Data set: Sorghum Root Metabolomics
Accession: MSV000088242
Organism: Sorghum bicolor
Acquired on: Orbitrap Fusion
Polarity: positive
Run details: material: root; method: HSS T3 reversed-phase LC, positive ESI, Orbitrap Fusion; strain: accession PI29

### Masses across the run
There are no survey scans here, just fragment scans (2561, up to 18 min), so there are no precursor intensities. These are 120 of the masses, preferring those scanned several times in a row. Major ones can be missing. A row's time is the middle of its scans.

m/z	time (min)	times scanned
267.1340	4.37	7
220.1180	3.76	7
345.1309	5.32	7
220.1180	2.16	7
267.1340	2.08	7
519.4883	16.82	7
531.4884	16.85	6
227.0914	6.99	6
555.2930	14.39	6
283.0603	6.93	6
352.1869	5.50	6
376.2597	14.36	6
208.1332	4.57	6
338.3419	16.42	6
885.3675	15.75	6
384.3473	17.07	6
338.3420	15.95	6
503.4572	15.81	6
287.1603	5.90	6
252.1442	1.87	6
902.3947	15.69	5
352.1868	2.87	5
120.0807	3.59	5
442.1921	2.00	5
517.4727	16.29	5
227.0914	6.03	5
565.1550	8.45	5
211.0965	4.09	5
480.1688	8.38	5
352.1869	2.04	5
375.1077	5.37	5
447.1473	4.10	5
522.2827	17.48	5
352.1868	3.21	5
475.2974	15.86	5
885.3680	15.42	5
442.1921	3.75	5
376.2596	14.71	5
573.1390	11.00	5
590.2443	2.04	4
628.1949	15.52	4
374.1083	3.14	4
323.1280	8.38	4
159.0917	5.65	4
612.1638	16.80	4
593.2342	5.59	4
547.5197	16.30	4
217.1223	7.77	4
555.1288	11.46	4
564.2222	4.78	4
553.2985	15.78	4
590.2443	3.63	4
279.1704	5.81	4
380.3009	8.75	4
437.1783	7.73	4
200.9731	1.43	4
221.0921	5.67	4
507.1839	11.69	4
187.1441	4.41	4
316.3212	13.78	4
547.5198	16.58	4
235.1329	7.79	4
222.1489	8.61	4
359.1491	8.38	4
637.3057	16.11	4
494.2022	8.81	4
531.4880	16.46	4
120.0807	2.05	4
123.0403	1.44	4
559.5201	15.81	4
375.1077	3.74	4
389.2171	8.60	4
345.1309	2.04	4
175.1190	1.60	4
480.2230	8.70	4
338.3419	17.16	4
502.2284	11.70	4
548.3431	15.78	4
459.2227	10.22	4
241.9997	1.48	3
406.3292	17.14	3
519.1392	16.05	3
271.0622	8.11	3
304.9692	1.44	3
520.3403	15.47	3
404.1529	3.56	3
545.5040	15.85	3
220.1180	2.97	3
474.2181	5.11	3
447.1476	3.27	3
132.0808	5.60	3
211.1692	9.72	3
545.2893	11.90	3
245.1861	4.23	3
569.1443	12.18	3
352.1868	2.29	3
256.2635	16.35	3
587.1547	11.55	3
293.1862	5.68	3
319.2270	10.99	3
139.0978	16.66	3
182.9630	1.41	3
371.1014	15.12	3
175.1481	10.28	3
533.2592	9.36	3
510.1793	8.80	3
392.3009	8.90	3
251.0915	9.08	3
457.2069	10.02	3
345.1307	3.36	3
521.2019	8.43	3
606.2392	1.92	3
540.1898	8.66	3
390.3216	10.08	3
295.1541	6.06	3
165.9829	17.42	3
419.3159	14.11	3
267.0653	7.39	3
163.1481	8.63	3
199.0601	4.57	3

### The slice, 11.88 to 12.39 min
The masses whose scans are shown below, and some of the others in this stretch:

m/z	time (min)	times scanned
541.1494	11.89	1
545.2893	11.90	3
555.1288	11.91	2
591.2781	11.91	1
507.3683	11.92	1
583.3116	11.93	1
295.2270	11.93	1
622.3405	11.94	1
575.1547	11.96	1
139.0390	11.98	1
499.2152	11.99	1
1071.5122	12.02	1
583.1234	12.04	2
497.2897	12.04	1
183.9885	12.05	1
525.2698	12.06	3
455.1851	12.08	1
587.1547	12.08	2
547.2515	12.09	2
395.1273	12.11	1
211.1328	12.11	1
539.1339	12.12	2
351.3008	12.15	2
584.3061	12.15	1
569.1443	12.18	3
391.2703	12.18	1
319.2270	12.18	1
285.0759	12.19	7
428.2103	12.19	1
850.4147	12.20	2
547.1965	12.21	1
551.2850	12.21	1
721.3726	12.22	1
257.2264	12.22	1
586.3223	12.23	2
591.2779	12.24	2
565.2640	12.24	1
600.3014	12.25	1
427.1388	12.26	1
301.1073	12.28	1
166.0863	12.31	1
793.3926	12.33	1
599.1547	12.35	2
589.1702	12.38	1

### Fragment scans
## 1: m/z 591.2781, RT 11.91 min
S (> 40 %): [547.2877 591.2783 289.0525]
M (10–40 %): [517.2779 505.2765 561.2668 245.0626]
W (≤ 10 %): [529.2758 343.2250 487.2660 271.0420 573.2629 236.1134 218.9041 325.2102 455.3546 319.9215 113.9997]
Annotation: Likely formula C29H44O11 ([M+Na]+, ion C29H44NaO11+). Confidence 0.96.
Peaks:
591.2783 = precursor
561.2668 = C28H42NaO10+ loss of CH2O
529.2758 = C28H42NaO8+ loss of CH2O3
517.2779 = C29H41O8+
505.2765 = C26H42NaO8+ loss of C3H2O3
343.2250 = C22H31O3+
289.0525 = C9H14NaO9+
271.0420 = C9H12NaO8+
245.0626 = C8H14NaO7+

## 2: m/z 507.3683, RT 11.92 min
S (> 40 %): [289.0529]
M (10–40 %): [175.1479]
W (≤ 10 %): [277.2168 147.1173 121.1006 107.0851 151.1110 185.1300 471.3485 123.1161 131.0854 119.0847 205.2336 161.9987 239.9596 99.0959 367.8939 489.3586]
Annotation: Ion formula C30H51O6+; adduct and structure open. This scan alone may not settle the call. Some main peaks are unassigned, so the spectrum may be mixed.

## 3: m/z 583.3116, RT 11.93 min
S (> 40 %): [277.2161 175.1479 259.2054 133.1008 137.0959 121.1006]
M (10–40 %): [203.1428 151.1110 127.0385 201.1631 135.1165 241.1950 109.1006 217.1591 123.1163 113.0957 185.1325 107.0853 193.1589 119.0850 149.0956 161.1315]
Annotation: Ion formula probably C30H47O11+. Confidence 0.81.
Peaks:
277.2161 = C18H29O2+
259.2054 = C18H27O+
241.1950 = C18H25+
203.1428 = C14H19O+
201.1631 = C15H21+
193.1589 = C13H21O+
185.1325 = C14H17+
175.1479 = C13H19+
161.1315 = C12H17+
151.1110 = C10H15O+
149.0956 = C10H13O+
137.0959 = C9H13O+
135.1165 = C10H15+
133.1008 = C10H13+
127.0385 = C6H7O3+
123.1163 = C9H15+
121.1006 = C9H13+
119.0850 = C9H11+
113.0957 = C7H13O+
109.1006 = C8H13+
107.0853 = C8H11+

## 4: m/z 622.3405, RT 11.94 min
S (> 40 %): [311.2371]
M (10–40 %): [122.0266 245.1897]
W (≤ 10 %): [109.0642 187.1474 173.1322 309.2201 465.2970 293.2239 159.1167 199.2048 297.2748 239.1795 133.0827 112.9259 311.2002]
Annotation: Ion formula probably C33H52NO8S+.

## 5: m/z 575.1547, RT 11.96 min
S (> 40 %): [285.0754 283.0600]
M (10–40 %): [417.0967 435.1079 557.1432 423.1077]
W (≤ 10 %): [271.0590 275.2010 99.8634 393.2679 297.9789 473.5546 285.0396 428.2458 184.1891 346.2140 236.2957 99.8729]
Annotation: Likely formula C31H26O11 ([M+H]+, ion C31H27O11+). Confidence 0.87.
Peaks:
557.1432 = C31H25O10+ loss of H2O
417.0967 = C24H17O7+
285.0754 = C16H13O5+
283.0600 = C16H11O5+
271.0590 = C15H11O5+

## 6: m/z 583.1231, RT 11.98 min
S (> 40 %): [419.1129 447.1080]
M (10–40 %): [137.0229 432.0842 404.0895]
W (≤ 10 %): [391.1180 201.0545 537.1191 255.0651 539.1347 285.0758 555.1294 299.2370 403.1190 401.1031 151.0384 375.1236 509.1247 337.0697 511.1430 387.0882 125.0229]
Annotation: Ion formula probably C32H23O11+.

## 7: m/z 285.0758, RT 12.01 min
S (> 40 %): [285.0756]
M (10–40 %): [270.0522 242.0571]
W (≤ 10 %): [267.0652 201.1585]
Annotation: [M+H]+ of C16H12O5; a weak lead is Acacetin, COc1ccc(-c2cc(=O)c3c(O)cc(O)cc3o2)cc1 or something close to it. Confidence 0.54.
Structure candidates for C16H12O5 [M+H]+, most likely first:
0.11 Acacetin, COc1ccc(-c2cc(=O)c3c(O)cc(O)cc3o2)cc1
0.08 Genkwanin, COc1cc(O)c2c(=O)cc(-c3ccc(O)cc3)oc2c1
0.81 not listed
Peaks:
285.0756 = precursor
270.0522 = C15H10O5+•
267.0652 = C16H11O4+ loss of H2O
242.0571 = C14H10O4+•

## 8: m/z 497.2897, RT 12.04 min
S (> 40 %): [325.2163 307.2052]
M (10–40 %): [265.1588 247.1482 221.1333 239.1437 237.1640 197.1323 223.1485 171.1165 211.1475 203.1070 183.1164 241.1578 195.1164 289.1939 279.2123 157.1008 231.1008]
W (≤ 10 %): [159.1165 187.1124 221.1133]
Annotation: Ion formula C30H41O6+; adduct and structure open. Confidence 1.00.
Peaks:
307.2052 = C22H27O+
289.1939 = C22H25+
265.1588 = C19H21O+
247.1482 = C19H19+
241.1578 = C17H21O+
231.1008 = C14H15O3+
211.1475 = C16H19+
197.1323 = C15H17+
195.1164 = C15H15+
183.1164 = C14H15+
171.1165 = C13H15+
159.1165 = C12H15+
157.1008 = C12H13+

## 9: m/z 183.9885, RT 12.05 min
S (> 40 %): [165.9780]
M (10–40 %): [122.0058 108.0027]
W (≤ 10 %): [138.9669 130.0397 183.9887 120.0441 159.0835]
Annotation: [M+H]+ of C7H5NOS2; best candidate, uncertain: 2-hydroxysulfanyl-1,3-benzothiazole, OSc1nc2ccccc2s1. Confidence 0.58.
Structure candidates for C7H5NOS2 [M+H]+, most likely first:
0.58 2-hydroxysulfanyl-1,3-benzothiazole, OSc1nc2ccccc2s1
0.42 not listed
Peaks:
183.9887 = precursor
165.9780 = C7H4NS2+ loss of H2O
122.0058 = C6H4NS+ loss of CH2OS
108.0027 = C6H4S+•

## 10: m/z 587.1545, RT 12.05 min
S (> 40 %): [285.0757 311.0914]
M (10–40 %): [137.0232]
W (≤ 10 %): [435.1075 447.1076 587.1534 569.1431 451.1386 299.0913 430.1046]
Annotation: Ion formula probably C32H27O11+. Confidence 0.83.
Peaks:
587.1534 = precursor
569.1431 = C32H25O10+ loss of H2O
285.0757 = C16H13O5+
137.0232 = C7H5O3+

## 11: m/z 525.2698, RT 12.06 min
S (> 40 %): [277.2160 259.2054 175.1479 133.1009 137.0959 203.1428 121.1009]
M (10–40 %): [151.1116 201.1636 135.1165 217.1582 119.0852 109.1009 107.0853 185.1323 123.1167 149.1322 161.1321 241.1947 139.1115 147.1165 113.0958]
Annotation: Ion formula C27H41O10+; adduct and structure open. Confidence 0.92.
Peaks:
277.2160 = C18H29O2+
259.2054 = C18H27O+
241.1947 = C18H25+
217.1582 = C15H21O+
203.1428 = C14H19O+
201.1636 = C15H21+
185.1323 = C14H17+
175.1479 = C13H19+
161.1321 = C12H17+
151.1116 = C10H15O+
149.1322 = C11H17+
147.1165 = C11H15+
139.1115 = C9H15O+
137.0959 = C9H13O+
135.1165 = C10H15+
133.1009 = C10H13+
123.1167 = C9H15+
121.1009 = C9H13+
119.0852 = C9H11+
113.0958 = C7H13O+
109.1009 = C8H13+
107.0853 = C8H11+

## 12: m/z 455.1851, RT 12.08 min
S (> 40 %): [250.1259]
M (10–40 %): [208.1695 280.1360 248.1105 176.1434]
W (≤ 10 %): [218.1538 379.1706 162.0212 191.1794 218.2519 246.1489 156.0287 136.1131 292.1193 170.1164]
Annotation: Ion formula probably C21H31N2O7S+. Confidence 0.66.
Structure candidates for C21H30N2O7S [M+H]+, most likely first:
0.48 CCc1cccc(C)c1N(C(=O)CSCC(NC(=O)CC(=O)O)C(=O)O)C(C)COC
0.52 not listed
Peaks:
280.1360 = C15H22NO2S+
250.1259 = C14H20NOS+
248.1105 = C14H18NOS+
218.1538 = C14H20NO+
208.1695 = C13H22NO+
191.1794 = C14H23+
176.1434 = C12H18N+
162.0212 = C5H8NO3S+

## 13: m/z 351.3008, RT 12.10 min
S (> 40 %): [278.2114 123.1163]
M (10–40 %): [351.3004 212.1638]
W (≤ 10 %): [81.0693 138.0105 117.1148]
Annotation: Likely formula C21H38N2O2 ([M+H]+, ion C21H39N2O2+). Confidence 0.94.
Structure candidates for C21H38N2O2 [M+H]+, most likely first:
0.23 CCCCCCCCC1CC(=O)N(C2CC(C)(C)NC(C)(C)C2)C1=O
0.05 CCC1C(=O)N(C2CC(C)(C)NC(C)(C)C2)C(=O)C1C(C)(CC)CC
0.04 CCC(C)(C)CC1C(=O)N(C2CC(C)(C)NC(C)(C)C2)C(=O)C1(C)C
0.68 not listed
Peaks:
351.3004 = precursor
278.2114 = C17H28NO2+ loss of C4H11N
212.1638 = C12H22NO2+
123.1163 = C9H15+

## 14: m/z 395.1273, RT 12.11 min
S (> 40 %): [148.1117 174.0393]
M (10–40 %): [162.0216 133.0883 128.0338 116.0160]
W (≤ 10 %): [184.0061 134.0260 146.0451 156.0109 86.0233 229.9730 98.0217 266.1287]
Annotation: Formula candidates: C18H23N2O6S+ 0.66. The first would be C18H22N2O6S as [M+H]+. Under C18H23N2O6S+: assigned ions: 184.0061 C7H6NO3S+, 174.0393 C6H8NO5+, 162.0216 C5H8NO3S+, 148.1117 C10H14N+, 134.0260 C4H8NO2S+, 128.0338 C5H6NO3+, 116.0160 C4H6NOS+. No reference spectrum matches.

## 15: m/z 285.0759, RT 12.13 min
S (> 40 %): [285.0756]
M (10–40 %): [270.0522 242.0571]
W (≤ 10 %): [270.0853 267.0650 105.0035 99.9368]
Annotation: [M+H]+ of C16H12O5; a weak lead is Acacetin, COc1ccc(-c2cc(=O)c3c(O)cc(O)cc3o2)cc1 or something close to it. Confidence 0.54.
Structure candidates for C16H12O5 [M+H]+, most likely first:
0.11 Acacetin, COc1ccc(-c2cc(=O)c3c(O)cc(O)cc3o2)cc1
0.08 Genkwanin, COc1cc(O)c2c(=O)cc(-c3ccc(O)cc3)oc2c1
0.81 not listed
Peaks:
285.0756 = precursor
270.0522 = C15H10O5+•
242.0571 = C14H10O4+•

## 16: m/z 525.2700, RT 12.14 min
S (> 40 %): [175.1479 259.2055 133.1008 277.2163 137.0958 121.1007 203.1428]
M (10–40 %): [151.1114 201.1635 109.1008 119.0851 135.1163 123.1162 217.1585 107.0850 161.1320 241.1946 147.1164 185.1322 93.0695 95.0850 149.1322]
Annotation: Ion formula C27H41O10+; adduct and structure open. Confidence 0.92.
Peaks:
259.2055 = C18H27O+
241.1946 = C18H25+
217.1585 = C15H21O+
203.1428 = C14H19O+
201.1635 = C15H21+
185.1322 = C14H17+
175.1479 = C13H19+
161.1320 = C12H17+
151.1114 = C10H15O+
149.1322 = C11H17+
147.1164 = C11H15+
137.0958 = C9H13O+
135.1163 = C10H15+
133.1008 = C10H13+
123.1162 = C9H15+
121.1007 = C9H13+
119.0851 = C9H11+
109.1008 = C8H13+
107.0850 = C8H11+
95.0850 = C7H11+
93.0695 = C7H9+

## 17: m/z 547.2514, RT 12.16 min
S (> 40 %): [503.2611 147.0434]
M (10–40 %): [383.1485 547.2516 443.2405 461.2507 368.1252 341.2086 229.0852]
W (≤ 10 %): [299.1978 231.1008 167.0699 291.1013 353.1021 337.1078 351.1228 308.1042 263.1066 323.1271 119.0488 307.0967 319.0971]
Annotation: Likely formula C27H40O10 ([M+Na]+, ion C27H40NaO10+). Confidence 0.87.
Peaks:
547.2516 = precursor
503.2611 = C26H40NaO8+ loss of CO2
443.2405 = C26H35O6+
341.2086 = C20H30NaO3+
299.1978 = C18H28NaO2+
291.1013 = C19H15O3+
263.1066 = C18H15O2+
231.1008 = C14H15O3+
229.0852 = C14H13O3+
167.0699 = C9H11O3+
147.0434 = C9H7O2+
119.0488 = C8H7O+

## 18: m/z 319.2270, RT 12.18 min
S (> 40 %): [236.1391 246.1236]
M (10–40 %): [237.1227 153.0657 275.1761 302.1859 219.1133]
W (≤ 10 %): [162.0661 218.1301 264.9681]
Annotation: Likely formula C20H30O3 ([M+H]+, ion C20H31O3+).

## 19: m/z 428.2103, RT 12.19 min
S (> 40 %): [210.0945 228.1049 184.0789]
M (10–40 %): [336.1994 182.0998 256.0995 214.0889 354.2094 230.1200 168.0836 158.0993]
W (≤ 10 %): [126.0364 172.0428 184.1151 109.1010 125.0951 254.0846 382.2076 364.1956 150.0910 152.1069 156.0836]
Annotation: Ion formula probably C21H34NO6S+. Confidence 0.74.
Peaks:
354.2094 = C19H32NO3S+ loss of C2H2O3
256.0995 = C12H18NO3S+
254.0846 = C12H16NO3S+
230.1200 = C11H20NO2S+
228.1049 = C11H18NO2S+
214.0889 = C10H16NO2S+
210.0945 = C11H16NOS+
184.1151 = C10H18NS+
184.0789 = C9H14NOS+
182.0998 = C10H16NS+
172.0428 = C7H10NO2S+
168.0836 = C9H14NS+
158.0993 = C8H16NS+
156.0836 = C8H14NS+
152.1069 = C9H14NO+
150.0910 = C9H12NO+
126.0364 = C6H8NS+
125.0951 = C8H13O+
109.1010 = C8H13+

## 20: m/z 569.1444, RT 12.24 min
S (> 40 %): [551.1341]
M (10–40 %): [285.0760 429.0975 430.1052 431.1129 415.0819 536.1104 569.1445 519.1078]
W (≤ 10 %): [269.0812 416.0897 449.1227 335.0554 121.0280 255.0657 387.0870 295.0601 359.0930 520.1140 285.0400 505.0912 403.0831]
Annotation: Likely formula C32H24O10 ([M+H]+, ion C32H25O10+).

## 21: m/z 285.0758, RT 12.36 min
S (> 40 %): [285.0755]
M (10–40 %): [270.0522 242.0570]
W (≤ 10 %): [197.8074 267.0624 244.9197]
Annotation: Ion formula C16H13O5+; adduct and structure open. Confidence 1.00.
Peaks:
285.0755 = precursor
270.0522 = C15H10O5+•
242.0570 = C14H10O4+•

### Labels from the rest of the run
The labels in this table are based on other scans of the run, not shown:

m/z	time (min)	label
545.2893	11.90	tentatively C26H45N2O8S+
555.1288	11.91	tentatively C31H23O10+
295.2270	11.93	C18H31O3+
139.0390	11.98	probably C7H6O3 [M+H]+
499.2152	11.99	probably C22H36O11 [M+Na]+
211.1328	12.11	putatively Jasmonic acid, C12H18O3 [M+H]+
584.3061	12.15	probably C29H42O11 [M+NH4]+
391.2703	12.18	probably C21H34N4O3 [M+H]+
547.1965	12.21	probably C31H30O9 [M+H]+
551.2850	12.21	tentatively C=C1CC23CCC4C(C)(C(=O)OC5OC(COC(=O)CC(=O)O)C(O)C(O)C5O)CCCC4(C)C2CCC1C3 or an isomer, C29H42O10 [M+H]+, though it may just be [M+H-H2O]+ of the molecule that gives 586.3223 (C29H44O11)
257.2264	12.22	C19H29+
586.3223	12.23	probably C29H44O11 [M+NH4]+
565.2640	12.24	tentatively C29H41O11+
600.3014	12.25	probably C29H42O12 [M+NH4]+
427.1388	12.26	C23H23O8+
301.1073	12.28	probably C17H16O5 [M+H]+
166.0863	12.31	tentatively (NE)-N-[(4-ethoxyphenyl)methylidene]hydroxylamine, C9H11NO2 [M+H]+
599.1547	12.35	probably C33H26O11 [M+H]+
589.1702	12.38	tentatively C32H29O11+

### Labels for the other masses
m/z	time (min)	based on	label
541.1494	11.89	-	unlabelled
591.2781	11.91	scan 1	probably C29H44O11 [M+Na]+
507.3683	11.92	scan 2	probably C30H51O6+ (the spectrum may be mixed)
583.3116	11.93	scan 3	tentatively C30H47O11+
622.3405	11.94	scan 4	tentatively C33H52NO8S+
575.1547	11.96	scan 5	probably C31H26O11 [M+H]+
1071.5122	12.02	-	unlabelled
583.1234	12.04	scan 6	tentatively C32H23O11+
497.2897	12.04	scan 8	C30H41O6+
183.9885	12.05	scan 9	tentatively 2-hydroxysulfanyl-1,3-benzothiazole, C7H5NOS2 [M+H]+, usually a lab contaminant
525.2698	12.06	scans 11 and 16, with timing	probably [M+H]+ of the molecule that gives 547.2515 (C27H40O10)
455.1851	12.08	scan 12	tentatively C21H31N2O7S+
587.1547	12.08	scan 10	tentatively C32H27O11+
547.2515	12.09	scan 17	probably C27H40O10 [M+Na]+
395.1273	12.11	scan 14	unlabelled
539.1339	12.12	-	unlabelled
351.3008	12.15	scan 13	probably C21H38N2O2 [M+H]+
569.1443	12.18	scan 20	probably C32H24O10 [M+H]+
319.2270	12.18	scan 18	probably C20H30O3 [M+H]+
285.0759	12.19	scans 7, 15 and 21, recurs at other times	tentatively Acacetin or an isomer, C16H12O5 [M+H]+ (perhaps background, or a peak's tail)
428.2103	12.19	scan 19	tentatively C21H34NO6S+
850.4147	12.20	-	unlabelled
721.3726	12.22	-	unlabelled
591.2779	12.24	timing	probably [M+Na]+ of the molecule that gives 586.3223 (C29H44O11)
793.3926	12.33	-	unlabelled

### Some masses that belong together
- At 12.09 min, 2 masses probably come from one molecule, C27H40O10: 547.2515 [M+Na]+ and 525.2698 [M+H]+.
- At 12.23 min, 2 masses probably come from one molecule, C29H44O11: 586.3223 [M+NH4]+ and 591.2779 [M+Na]+.